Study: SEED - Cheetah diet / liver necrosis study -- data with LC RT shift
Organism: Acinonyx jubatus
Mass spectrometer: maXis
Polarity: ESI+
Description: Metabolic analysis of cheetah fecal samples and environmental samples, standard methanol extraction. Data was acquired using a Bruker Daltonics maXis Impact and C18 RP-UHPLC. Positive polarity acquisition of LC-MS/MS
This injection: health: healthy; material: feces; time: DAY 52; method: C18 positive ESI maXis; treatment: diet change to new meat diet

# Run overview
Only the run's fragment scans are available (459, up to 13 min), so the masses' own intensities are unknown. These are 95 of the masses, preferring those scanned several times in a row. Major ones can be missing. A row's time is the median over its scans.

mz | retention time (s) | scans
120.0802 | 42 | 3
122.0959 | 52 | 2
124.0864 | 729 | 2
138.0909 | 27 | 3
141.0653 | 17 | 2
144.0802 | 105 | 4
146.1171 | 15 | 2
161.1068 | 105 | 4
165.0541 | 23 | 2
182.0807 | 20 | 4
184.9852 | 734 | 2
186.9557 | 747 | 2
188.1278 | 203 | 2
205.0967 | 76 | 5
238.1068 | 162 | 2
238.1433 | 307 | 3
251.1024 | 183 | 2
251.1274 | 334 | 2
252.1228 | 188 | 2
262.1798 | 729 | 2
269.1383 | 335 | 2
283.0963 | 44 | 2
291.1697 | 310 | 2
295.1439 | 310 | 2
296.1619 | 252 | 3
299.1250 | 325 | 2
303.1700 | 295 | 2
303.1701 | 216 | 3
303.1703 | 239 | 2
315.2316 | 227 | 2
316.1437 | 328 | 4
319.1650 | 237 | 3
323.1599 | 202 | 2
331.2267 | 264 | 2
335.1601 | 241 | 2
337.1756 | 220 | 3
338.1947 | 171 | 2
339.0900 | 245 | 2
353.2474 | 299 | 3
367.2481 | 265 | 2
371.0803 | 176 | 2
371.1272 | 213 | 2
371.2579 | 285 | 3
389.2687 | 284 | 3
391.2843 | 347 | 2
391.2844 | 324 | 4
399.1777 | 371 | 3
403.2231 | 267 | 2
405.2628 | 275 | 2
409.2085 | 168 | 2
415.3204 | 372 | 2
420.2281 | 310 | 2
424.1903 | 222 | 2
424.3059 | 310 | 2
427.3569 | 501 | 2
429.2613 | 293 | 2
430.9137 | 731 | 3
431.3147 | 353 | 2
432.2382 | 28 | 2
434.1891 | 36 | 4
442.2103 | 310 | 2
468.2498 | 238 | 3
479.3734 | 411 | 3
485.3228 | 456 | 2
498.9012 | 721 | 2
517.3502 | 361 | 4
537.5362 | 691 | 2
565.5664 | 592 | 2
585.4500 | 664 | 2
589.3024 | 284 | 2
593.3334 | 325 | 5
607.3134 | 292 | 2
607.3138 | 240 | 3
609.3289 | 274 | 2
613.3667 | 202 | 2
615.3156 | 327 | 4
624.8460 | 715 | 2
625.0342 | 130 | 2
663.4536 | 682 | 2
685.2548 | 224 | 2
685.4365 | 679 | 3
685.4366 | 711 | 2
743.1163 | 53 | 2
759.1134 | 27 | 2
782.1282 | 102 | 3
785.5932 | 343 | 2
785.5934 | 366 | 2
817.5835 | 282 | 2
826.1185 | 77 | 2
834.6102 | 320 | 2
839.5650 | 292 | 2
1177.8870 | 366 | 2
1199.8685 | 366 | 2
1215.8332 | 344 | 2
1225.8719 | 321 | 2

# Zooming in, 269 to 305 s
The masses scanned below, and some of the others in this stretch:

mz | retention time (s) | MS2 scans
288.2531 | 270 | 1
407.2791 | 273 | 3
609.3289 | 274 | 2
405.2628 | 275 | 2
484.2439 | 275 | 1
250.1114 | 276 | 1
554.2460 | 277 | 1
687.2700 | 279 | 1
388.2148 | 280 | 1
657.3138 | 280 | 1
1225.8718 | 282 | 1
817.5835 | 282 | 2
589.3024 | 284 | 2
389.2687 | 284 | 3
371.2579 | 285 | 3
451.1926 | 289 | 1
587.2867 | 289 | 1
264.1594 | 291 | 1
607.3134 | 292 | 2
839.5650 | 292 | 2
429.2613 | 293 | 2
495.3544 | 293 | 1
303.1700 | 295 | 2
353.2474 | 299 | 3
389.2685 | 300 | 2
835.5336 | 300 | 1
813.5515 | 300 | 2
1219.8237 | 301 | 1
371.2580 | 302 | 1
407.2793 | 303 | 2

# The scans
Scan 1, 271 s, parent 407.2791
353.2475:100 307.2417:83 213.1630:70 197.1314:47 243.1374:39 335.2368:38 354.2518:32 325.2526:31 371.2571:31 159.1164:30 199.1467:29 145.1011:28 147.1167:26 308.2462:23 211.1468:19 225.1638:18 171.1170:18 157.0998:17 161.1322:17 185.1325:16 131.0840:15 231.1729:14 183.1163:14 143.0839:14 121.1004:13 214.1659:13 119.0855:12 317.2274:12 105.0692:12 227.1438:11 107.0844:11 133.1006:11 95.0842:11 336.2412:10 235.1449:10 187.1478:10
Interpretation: Neutral formula C24H38O5 ([M+H]+); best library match 3-alpha-7-beta-12-keto, SMILES CC(CCC(=O)O)C1CCC2C3C(O)CC4CC(O)CCC4(C)C3CC(=O)C12C.
Peak formulas, by exact mass: 105.0692 C8H9+; 107.0844 C8H11+; 119.0855 C9H11+; 121.1004 C9H13+; 133.1006 C10H13+; 145.1011 C11H13+; 147.1167 C11H15+; 157.0998 C12H13+; 159.1164 C12H15+; 161.1322 C12H17+; 171.1170 C13H15+; 183.1163 C14H15+; 185.1325 C14H17+; 187.1478 C14H19+; 197.1314 C15H17+; 199.1467 C15H19+; 211.1468 C16H19+; 213.1630 C16H21+ (loss of C8H18O5); 231.1729 C16H23O+ (loss of C8H16O4); 307.2417 C23H31+; 325.2526 C23H33O+; 335.2368 C24H31O+; 353.2475 C24H33O2+ (loss of 3 H2O); 371.2571 C24H35O3+ (loss of 2 H2O)

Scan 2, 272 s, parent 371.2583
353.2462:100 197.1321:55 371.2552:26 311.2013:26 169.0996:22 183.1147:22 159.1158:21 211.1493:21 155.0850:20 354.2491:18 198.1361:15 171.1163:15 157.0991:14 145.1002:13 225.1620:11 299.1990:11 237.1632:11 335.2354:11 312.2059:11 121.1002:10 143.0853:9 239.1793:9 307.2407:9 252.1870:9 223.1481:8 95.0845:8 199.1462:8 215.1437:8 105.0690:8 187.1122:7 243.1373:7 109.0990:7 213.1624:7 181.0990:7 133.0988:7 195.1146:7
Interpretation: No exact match. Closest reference: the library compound, CC(CCC(=O)O)C1CCC2(O)C3C(O)CC4CC(O)CCC4(C)C3CCC12C ([M+H-2H2O]+ 373.2737), shifted by -2.0157 (-H2). 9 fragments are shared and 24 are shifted. Ion formula C24H35O3+. The link is tentative.
Peak formulas, by exact mass: 95.0845 C7H11+; 105.0690 C8H9+; 121.1002 C9H13+; 143.0853 C11H11+; 145.1002 C11H13+; 155.0850 C12H11+; 159.1158 C12H15+; 169.0996 C13H13+; 171.1163 C13H15+; 197.1321 C15H17+ (loss of C9H18O3); 213.1624 C16H21+ (loss of C8H14O3); 225.1620 C17H21+ (loss of C7H14O3); 237.1632 C18H21+ (loss of C6H14O3); 239.1793 C18H23+ (loss of C6H12O3); 243.1373 C16H19O2+ (loss of C8H16O); 299.1990 C20H27O2+ (loss of C4H8O); 335.2354 C24H31O+ (loss of 2 H2O); 353.2462 C24H33O2+ (loss of H2O); 371.2552 C24H35O3+ precursor

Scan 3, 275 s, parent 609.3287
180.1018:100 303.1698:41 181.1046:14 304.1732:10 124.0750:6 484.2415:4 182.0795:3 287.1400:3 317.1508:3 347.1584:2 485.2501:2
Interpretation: Ion C33H45N4O7+, likely [M+H]+ of C33H44N4O7; structure open. (p = 0.87).
Peak formulas, by exact mass: 124.0750 C7H10NO+; 180.1018 C10H14NO2+; 303.1698 C17H23N2O3+; 484.2415 C26H34N3O6+ (loss of C7H11NO)

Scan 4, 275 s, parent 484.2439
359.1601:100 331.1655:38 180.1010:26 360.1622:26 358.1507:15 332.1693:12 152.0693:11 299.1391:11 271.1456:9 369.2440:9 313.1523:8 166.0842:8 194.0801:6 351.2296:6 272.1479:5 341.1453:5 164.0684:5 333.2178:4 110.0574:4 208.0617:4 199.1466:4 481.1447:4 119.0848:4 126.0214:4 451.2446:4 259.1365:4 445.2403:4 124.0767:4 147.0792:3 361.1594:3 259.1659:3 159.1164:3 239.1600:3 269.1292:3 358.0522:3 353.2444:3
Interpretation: Best ion formula, uncertain: C26H34N3O6+. (p = 0.66).
Peak formulas, by exact mass: 152.0693 C8H10NO2+; 180.1010 C10H14NO2+; 194.0801 C10H12NO3+; 272.1479 C13H22NO5+; 299.1391 C17H19N2O3+ (loss of C9H15NO3); 313.1523 C18H21N2O3+ (loss of C8H13NO3); 331.1655 C18H23N2O4+ (loss of C8H11NO2); 333.2178 C19H29N2O3+ (loss of C7H5NO3); 351.2296 C24H31O2+ (loss of C2H3N3O4); 358.1507 C19H22N2O5+•; 359.1601 C19H23N2O5+ (loss of C7H11NO)

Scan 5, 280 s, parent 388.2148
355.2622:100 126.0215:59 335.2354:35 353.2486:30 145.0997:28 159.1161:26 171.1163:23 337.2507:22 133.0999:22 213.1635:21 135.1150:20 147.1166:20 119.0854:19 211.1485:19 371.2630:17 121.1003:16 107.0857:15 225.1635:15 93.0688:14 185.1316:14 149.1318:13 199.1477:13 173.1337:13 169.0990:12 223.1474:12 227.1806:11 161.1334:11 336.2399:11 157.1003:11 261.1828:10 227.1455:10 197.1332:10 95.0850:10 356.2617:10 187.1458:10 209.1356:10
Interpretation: Low-mass fragments fit 171.1163 C13H15+, 159.1161 C12H15+, 157.1003 C12H13+, 149.1318 C11H17+, 147.1166 C11H15+, 133.0999 C10H13+, 121.1003 C9H13+, 119.0854 C9H11+, 107.0857 C8H11+, 95.0850 C7H11+, 93.0688 C7H9+. No confident formula. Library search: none.

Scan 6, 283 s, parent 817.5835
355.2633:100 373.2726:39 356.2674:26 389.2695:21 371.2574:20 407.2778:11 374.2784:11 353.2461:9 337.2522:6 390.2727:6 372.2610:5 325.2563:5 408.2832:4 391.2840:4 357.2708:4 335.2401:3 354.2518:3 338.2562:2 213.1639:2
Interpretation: The ion is C48H81O10+. (p = 1.00). Class: Steroids and steroid derivatives.
Peak formulas, by exact mass: 337.2522 C24H33O+; 353.2461 C24H33O2+; 355.2633 C24H35O2+; 371.2574 C24H35O3+; 373.2726 C24H37O3+; 407.2778 C24H39O5+

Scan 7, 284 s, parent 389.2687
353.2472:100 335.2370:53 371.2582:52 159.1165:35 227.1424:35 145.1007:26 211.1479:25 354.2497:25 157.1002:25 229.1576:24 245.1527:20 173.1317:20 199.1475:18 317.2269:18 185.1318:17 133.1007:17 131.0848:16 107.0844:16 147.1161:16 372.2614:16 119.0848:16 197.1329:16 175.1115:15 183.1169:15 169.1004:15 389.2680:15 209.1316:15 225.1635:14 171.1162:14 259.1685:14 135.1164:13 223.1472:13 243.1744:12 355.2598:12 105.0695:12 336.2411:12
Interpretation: The ion is C24H37O4+. (p = 1.00).
Peak formulas, by exact mass: 105.0695 C8H9+; 107.0844 C8H11+; 119.0848 C9H11+; 131.0848 C10H11+; 133.1007 C10H13+; 135.1164 C10H15+; 145.1007 C11H13+; 147.1161 C11H15+; 157.1002 C12H13+; 159.1165 C12H15+; 169.1004 C13H13+; 171.1162 C13H15+; 173.1317 C13H17+; 175.1115 C12H15O+; 183.1169 C14H15+; 185.1318 C14H17+; 199.1475 C15H19+ (loss of C9H18O4); 209.1316 C16H17+; 211.1479 C16H19+ (loss of C8H18O4); 225.1635 C17H21+ (loss of C7H16O4); 227.1424 C16H19O+ (loss of C8H18O3); 229.1576 C16H21O+ (loss of C8H16O3); 243.1744 C17H23O+ (loss of C7H14O3); 245.1527 C16H21O2+ (loss of C8H16O2); 259.1685 C17H23O2+ (loss of C7H14O2); 317.2269 C24H29+; 335.2370 C24H31O+ (loss of 3 H2O); 353.2472 C24H33O2+ (loss of 2 H2O); 371.2582 C24H35O3+ (loss of H2O); 389.2680 C24H37O4+ precursor

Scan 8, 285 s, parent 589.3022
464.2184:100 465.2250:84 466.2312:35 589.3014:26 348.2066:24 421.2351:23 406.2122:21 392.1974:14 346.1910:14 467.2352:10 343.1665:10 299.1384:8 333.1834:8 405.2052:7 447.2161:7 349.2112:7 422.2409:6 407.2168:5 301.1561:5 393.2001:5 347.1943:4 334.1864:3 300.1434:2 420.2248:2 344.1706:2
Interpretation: Ion C33H41N4O6+, likely [M+H]+ of C33H40N4O6; structure open. (p = 0.87).
Structure candidates for C33H40N4O6 [M+H]+, most likely first: CC=C1C(=CC2=NC(=Cc3[nH]c(CC4NC(=O)C(CC)=C4C)c(C)c3CCC(=O)O)C(CCC(=O)O)=C2C)NC(=O)C1C (in silico) (13%); not listed (87%)
Peak formulas, by exact mass: 299.1384 C17H19N2O3+; 333.1834 C23H25O2+; 346.1910 C22H24N3O+; 348.2066 C22H26N3O+; 405.2052 C26H29O4+ (loss of C7H12N4O2); 406.2122 C24H28N3O3+ (loss of C9H13NO3); 447.2161 C28H31O5+ (loss of C5H10N4O); 465.2250 C28H33O6+ (loss of C5H8N4); 589.3014 C33H41N4O6+ precursor

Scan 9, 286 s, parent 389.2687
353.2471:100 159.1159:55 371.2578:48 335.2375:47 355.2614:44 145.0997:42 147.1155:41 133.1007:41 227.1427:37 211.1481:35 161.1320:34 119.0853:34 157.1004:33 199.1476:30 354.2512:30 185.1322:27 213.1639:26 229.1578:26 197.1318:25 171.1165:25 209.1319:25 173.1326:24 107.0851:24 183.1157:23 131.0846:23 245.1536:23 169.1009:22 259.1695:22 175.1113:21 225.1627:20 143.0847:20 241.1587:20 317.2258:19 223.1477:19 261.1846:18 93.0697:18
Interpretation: The ion is C24H37O4+. (p = 1.00).
Peak formulas, by exact mass: 93.0697 C7H9+; 107.0851 C8H11+; 119.0853 C9H11+; 131.0846 C10H11+; 133.1007 C10H13+; 143.0847 C11H11+; 145.0997 C11H13+; 147.1155 C11H15+; 157.1004 C12H13+; 159.1159 C12H15+; 161.1320 C12H17+; 169.1009 C13H13+; 171.1165 C13H15+; 173.1326 C13H17+; 175.1113 C12H15O+; 183.1157 C14H15+; 185.1322 C14H17+; 197.1318 C15H17+ (loss of C9H20O4); 199.1476 C15H19+ (loss of C9H18O4); 209.1319 C16H17+; 211.1481 C16H19+ (loss of C8H18O4); 213.1639 C16H21+ (loss of C8H16O4); 225.1627 C17H21+ (loss of C7H16O4); 227.1427 C16H19O+ (loss of C8H18O3); 229.1578 C16H21O+ (loss of C8H16O3); 241.1587 C17H21O+ (loss of C7H16O3); 245.1536 C16H21O2+ (loss of C8H16O2); 259.1695 C17H23O2+ (loss of C7H14O2); 261.1846 C17H25O2+ (loss of C7H12O2); 317.2258 C24H29+; 353.2471 C24H33O2+ (loss of 2 H2O); 371.2578 C24H35O3+ (loss of H2O)

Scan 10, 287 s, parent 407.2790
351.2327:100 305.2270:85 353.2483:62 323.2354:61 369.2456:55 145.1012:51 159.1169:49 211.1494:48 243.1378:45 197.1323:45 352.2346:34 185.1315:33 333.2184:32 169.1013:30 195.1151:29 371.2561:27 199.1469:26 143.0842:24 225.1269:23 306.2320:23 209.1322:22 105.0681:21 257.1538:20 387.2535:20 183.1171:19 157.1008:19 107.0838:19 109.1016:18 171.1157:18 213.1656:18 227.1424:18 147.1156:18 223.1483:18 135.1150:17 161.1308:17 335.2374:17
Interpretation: The ion is C24H39O5+. This scan alone may not settle the call.

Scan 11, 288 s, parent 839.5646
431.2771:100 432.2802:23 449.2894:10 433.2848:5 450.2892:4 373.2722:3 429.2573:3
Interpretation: The ion is C48H80NaO10+. (p = 1.00).
Peak formulas, by exact mass: 449.2894 C26H41O6+

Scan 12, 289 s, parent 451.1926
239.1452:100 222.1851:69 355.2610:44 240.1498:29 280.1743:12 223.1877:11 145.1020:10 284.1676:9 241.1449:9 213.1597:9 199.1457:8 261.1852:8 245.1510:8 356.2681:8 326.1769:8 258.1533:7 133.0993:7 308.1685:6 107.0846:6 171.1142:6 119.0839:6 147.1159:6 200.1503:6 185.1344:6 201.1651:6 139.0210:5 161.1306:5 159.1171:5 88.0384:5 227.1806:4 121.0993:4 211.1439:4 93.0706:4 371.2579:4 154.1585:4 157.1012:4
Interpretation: Low-mass fragments fit 159.1171 C12H15+, 147.1159 C11H15+, 107.0846 C8H11+, 88.0384 C3H6NO2+. No confident formula. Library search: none.

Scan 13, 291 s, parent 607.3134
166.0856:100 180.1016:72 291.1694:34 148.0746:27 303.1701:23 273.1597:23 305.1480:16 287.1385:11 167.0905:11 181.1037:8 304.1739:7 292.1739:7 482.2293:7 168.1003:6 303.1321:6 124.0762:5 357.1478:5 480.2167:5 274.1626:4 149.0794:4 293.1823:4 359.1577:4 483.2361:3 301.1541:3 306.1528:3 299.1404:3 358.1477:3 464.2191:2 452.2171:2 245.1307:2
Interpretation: Ion C33H43N4O7+, likely [M+H]+ of C33H42N4O7; structure open. (p = 0.70). Class: Tetrapyrroles and derivatives.
Peak formulas, by exact mass: 124.0762 C7H10NO+; 148.0746 C9H10NO+; 166.0856 C9H12NO2+; 180.1016 C10H14NO2+; 273.1597 C16H21N2O2+; 287.1385 C16H19N2O3+; 291.1694 C16H23N2O3+; 303.1321 C16H19N2O4+; 303.1701 C17H23N2O3+; 305.1480 C16H21N2O4+; 357.1478 C24H21O3+; 480.2167 C31H30NO4+

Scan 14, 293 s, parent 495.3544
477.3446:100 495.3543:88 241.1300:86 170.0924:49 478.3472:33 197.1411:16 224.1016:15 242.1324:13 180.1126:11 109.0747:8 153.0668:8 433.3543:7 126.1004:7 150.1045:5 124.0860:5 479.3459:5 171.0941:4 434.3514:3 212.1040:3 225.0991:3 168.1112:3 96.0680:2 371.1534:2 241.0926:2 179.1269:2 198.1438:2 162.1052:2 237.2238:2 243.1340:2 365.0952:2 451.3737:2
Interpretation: Best ion formula, uncertain: C26H47N4O5+. This scan alone may not settle the call. (p = 0.73).
Structure candidates for C26H46N4O5 [M+H]+, most likely first: Cn1cncc1CC(NC(=O)CCNC(=O)CCCCCCCCCCCCCCCO)C(=O)O (in silico) (6%); CCCCCCCCCCCCCC(O)CC(=O)NCCC(=O)NC(Cc1cncn1C)C(=O)O (in silico) (5%); not listed (89%)
Peak formulas, by exact mass: 109.0747 C6H9N2+; 124.0860 C6H10N3+; 170.0924 C7H12N3O2+; 180.1126 C9H14N3O+; 224.1016 C10H14N3O3+; 241.1300 C12H19NO4+•; 433.3543 C25H45N4O2+ (loss of CH2O3); 495.3543 C26H47N4O5+ precursor

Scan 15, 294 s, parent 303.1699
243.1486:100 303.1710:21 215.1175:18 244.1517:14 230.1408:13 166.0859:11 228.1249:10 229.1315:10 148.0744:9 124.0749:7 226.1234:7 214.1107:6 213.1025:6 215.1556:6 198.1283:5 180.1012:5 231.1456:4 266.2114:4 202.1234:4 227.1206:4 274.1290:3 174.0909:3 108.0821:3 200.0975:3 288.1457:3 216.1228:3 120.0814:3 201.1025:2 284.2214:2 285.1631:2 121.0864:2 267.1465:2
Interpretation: Tentatively CCC1=C(C)C(=O)NC1=Cc1[nH]c(C)c(CCC(=O)O)c1C or a related isomer (C17H22N2O3, [M+H]+). (p = 0.52).
Structure candidates for C17H22N2O3 [M+H]+, most likely first: CCC1=C(C)C(=O)NC1=Cc1[nH]c(C)c(CCC(=O)O)c1C (10%); CCC1=C(CC)C(=Cc2[nH]cc(CCC(=O)O)c2C)NC1=O (4%); CCC1=C(C)C(=O)NC1=Cc1cc(C)c(CCCC(=O)O)[nH]1 (3%); not listed (83%)
Peak formulas, by exact mass: 124.0749 C7H10NO+ (loss of C10H13NO2); 148.0744 C9H10NO+ (loss of C8H13NO2); 166.0859 C9H12NO2+ (loss of C8H11NO); 180.1012 C10H14NO2+ (loss of C7H9NO); 213.1025 C13H13N2O+ (loss of C4H10O2); 215.1175 C13H15N2O+ (loss of C4H8O2); 228.1249 C14H16N2O+•; 230.1408 C14H18N2O+•; 243.1486 C15H19N2O+ (loss of C2H4O2); 303.1710 C17H23N2O3+ precursor

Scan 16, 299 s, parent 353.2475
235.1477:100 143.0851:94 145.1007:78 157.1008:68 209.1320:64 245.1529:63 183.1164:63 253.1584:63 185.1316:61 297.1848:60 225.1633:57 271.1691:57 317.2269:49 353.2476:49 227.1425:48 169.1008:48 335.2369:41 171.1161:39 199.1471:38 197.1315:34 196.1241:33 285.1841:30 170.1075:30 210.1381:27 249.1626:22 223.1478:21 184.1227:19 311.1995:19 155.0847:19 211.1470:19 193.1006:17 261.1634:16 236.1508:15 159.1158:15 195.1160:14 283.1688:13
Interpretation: The ion is C24H33O2+. (p = 1.00). Class: Steroids and steroid derivatives. Possibly formed in the source.
Peak formulas, by exact mass: 143.0851 C11H11+; 145.1007 C11H13+; 155.0847 C12H11+ (loss of C12H22O2); 157.1008 C12H13+ (loss of C12H20O2); 159.1158 C12H15+ (loss of C12H18O2); 169.1008 C13H13+ (loss of C11H20O2); 170.1075 C13H14+•; 171.1161 C13H15+ (loss of C11H18O2); 183.1164 C14H15+ (loss of C10H18O2); 185.1316 C14H17+ (loss of C10H16O2); 193.1006 C15H13+ (loss of C9H20O2); 195.1160 C15H15+ (loss of C9H18O2); 196.1241 C15H16+•; 197.1315 C15H17+ (loss of C9H16O2); 199.1471 C15H19+ (loss of C9H14O2); 209.1320 C16H17+ (loss of C8H16O2); 211.1470 C16H19+ (loss of C8H14O2); 223.1478 C17H19+ (loss of C7H14O2); 225.1633 C17H21+ (loss of C7H12O2); 227.1425 C16H19O+ (loss of C8H14O); 235.1477 C18H19+ (loss of C6H14O2); 245.1529 C16H21O2+ (loss of C8H12); 249.1626 C19H21+ (loss of C5H12O2); 253.1584 C18H21O+ (loss of C6H12O); 271.1691 C18H23O2+ (loss of C6H10); 283.1688 C19H23O2+ (loss of C5H10); 285.1841 C19H25O2+ (loss of C5H8); 297.1848 C20H25O2+ (loss of C4H8); 311.1995 C21H27O2+ (loss of C3H6); 317.2269 C24H29+ (loss of 2 H2O); 335.2369 C24H31O+ (loss of H2O); 353.2476 C24H33O2+ precursor

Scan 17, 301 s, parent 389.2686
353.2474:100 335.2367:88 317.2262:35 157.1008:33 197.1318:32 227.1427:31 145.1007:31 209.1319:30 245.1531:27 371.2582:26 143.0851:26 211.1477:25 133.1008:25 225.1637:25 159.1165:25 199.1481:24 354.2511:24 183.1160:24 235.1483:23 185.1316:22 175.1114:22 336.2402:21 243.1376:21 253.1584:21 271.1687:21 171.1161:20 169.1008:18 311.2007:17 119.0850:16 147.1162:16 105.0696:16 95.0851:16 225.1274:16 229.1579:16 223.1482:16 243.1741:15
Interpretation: The ion is C24H37O4+. (p = 1.00). Class: Steroids and steroid derivatives.
Peak formulas, by exact mass: 95.0851 C7H11+; 105.0696 C8H9+; 119.0850 C9H11+; 133.1008 C10H13+; 143.0851 C11H11+; 145.1007 C11H13+; 147.1162 C11H15+; 157.1008 C12H13+; 159.1165 C12H15+; 169.1008 C13H13+; 171.1161 C13H15+; 175.1114 C12H15O+; 183.1160 C14H15+; 185.1316 C14H17+; 197.1318 C15H17+ (loss of C9H20O4); 199.1481 C15H19+ (loss of C9H18O4); 209.1319 C16H17+; 211.1477 C16H19+ (loss of C8H18O4); 225.1637 C17H21+ (loss of C7H16O4); 227.1427 C16H19O+ (loss of C8H18O3); 229.1579 C16H21O+ (loss of C8H16O3); 243.1376 C16H19O2+ (loss of C8H18O2); 243.1741 C17H23O+ (loss of C7H14O3); 245.1531 C16H21O2+ (loss of C8H16O2); 271.1687 C18H23O2+ (loss of C6H14O2); 311.2007 C21H27O2+; 317.2262 C24H29+; 335.2367 C24H31O+ (loss of 3 H2O); 353.2474 C24H33O2+ (loss of 2 H2O); 371.2582 C24H35O3+ (loss of H2O)

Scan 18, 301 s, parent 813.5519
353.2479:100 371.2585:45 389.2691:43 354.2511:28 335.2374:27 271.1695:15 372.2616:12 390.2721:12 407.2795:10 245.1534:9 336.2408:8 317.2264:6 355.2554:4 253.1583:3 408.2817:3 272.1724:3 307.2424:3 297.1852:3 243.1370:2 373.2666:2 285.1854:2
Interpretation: The ion is C48H77O10+. (p = 1.00).
Peak formulas, by exact mass: 245.1534 C16H21O2+; 271.1695 C18H23O2+; 317.2264 C24H29+; 335.2374 C24H31O+; 353.2479 C24H33O2+; 371.2585 C24H35O3+; 389.2691 C24H37O4+; 407.2795 C24H39O5+

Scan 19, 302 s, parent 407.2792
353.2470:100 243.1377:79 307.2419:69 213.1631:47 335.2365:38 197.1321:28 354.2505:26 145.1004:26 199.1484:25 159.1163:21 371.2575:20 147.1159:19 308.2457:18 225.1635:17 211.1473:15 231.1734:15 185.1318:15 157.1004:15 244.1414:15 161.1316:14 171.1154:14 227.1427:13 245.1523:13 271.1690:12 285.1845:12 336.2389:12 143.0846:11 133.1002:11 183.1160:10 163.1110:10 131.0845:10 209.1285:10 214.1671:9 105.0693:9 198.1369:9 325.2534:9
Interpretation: [M+H]+, C24H38O5, C12C(O)CC3CC(O)CCC3(C)C1CC(=O)C1(C)C(C(C)CCC(=O)O)CCC21, 3-alpha-7-beta-12-keto [level 2].
Peak formulas, by exact mass: 105.0693 C8H9+; 131.0845 C10H11+; 133.1002 C10H13+; 143.0846 C11H11+; 145.1004 C11H13+; 147.1159 C11H15+; 157.1004 C12H13+; 159.1163 C12H15+; 161.1316 C12H17+; 163.1110 C11H15O+; 171.1154 C13H15+; 183.1160 C14H15+; 185.1318 C14H17+; 197.1321 C15H17+; 199.1484 C15H19+; 211.1473 C16H19+; 213.1631 C16H21+ (loss of C8H18O5); 231.1734 C16H23O+ (loss of C8H16O4); 245.1523 C16H21O2+ (loss of C8H18O3); 307.2419 C23H31+; 335.2365 C24H31O+; 353.2470 C24H33O2+ (loss of 3 H2O); 371.2575 C24H35O3+ (loss of 2 H2O)

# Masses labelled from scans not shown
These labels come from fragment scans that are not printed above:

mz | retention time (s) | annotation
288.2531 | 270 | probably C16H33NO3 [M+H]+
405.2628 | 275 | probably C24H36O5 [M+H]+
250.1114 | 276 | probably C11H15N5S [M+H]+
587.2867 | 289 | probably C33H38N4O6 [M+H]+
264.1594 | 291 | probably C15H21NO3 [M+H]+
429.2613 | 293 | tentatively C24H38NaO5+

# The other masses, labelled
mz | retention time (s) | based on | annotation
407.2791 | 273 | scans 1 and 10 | putatively 3-alpha-7-beta-12-keto, C24H38O5 [M+H]+
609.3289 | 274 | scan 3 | probably C33H44N4O7 [M+H]+
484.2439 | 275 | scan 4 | tentatively C26H34N3O6+
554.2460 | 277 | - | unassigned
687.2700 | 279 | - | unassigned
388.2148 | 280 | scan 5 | unassigned
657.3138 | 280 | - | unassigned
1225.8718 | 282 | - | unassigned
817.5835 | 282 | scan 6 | C48H81O10+
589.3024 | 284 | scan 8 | probably C33H40N4O6 [M+H]+
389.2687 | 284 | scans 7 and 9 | C24H37O4+
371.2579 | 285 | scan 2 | C24H35O3+
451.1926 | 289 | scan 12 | unassigned
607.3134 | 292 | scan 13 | probably C33H42N4O7 [M+H]+
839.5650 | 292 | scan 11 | C48H80NaO10+
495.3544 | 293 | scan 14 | tentatively C26H47N4O5+
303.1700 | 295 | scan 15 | tentatively CCC1=C(C)C(=O)NC1=Cc1[nH]c(C)c(CCC(=O)O)c1C or an isomer, C17H22N2O3 [M+H]+
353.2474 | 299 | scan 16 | C24H33O2+
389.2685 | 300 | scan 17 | C24H37O4+
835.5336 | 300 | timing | probably [2M+Na]+ of the molecule that gives 407.2793 (putatively 3-alpha-7-beta-12-keto)
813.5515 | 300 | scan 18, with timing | probably [2M+H]+ of the molecule that gives 407.2793 (putatively 3-alpha-7-beta-12-keto)
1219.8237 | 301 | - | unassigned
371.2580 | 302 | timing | probably [M+H-2H2O]+ of the molecule that gives 407.2793 (putatively 3-alpha-7-beta-12-keto)
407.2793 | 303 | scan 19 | putatively 3-alpha-7-beta-12-keto, C24H38O5 [M+H]+

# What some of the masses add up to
- At 303 s, 4 masses probably come from one molecule, putatively 3-alpha-7-beta-12-keto (C24H38O5): 407.2793 [M+H]+, 371.2580 [M+H-2H2O]+, 813.5515 [2M+H]+ and 835.5336 [2M+Na]+.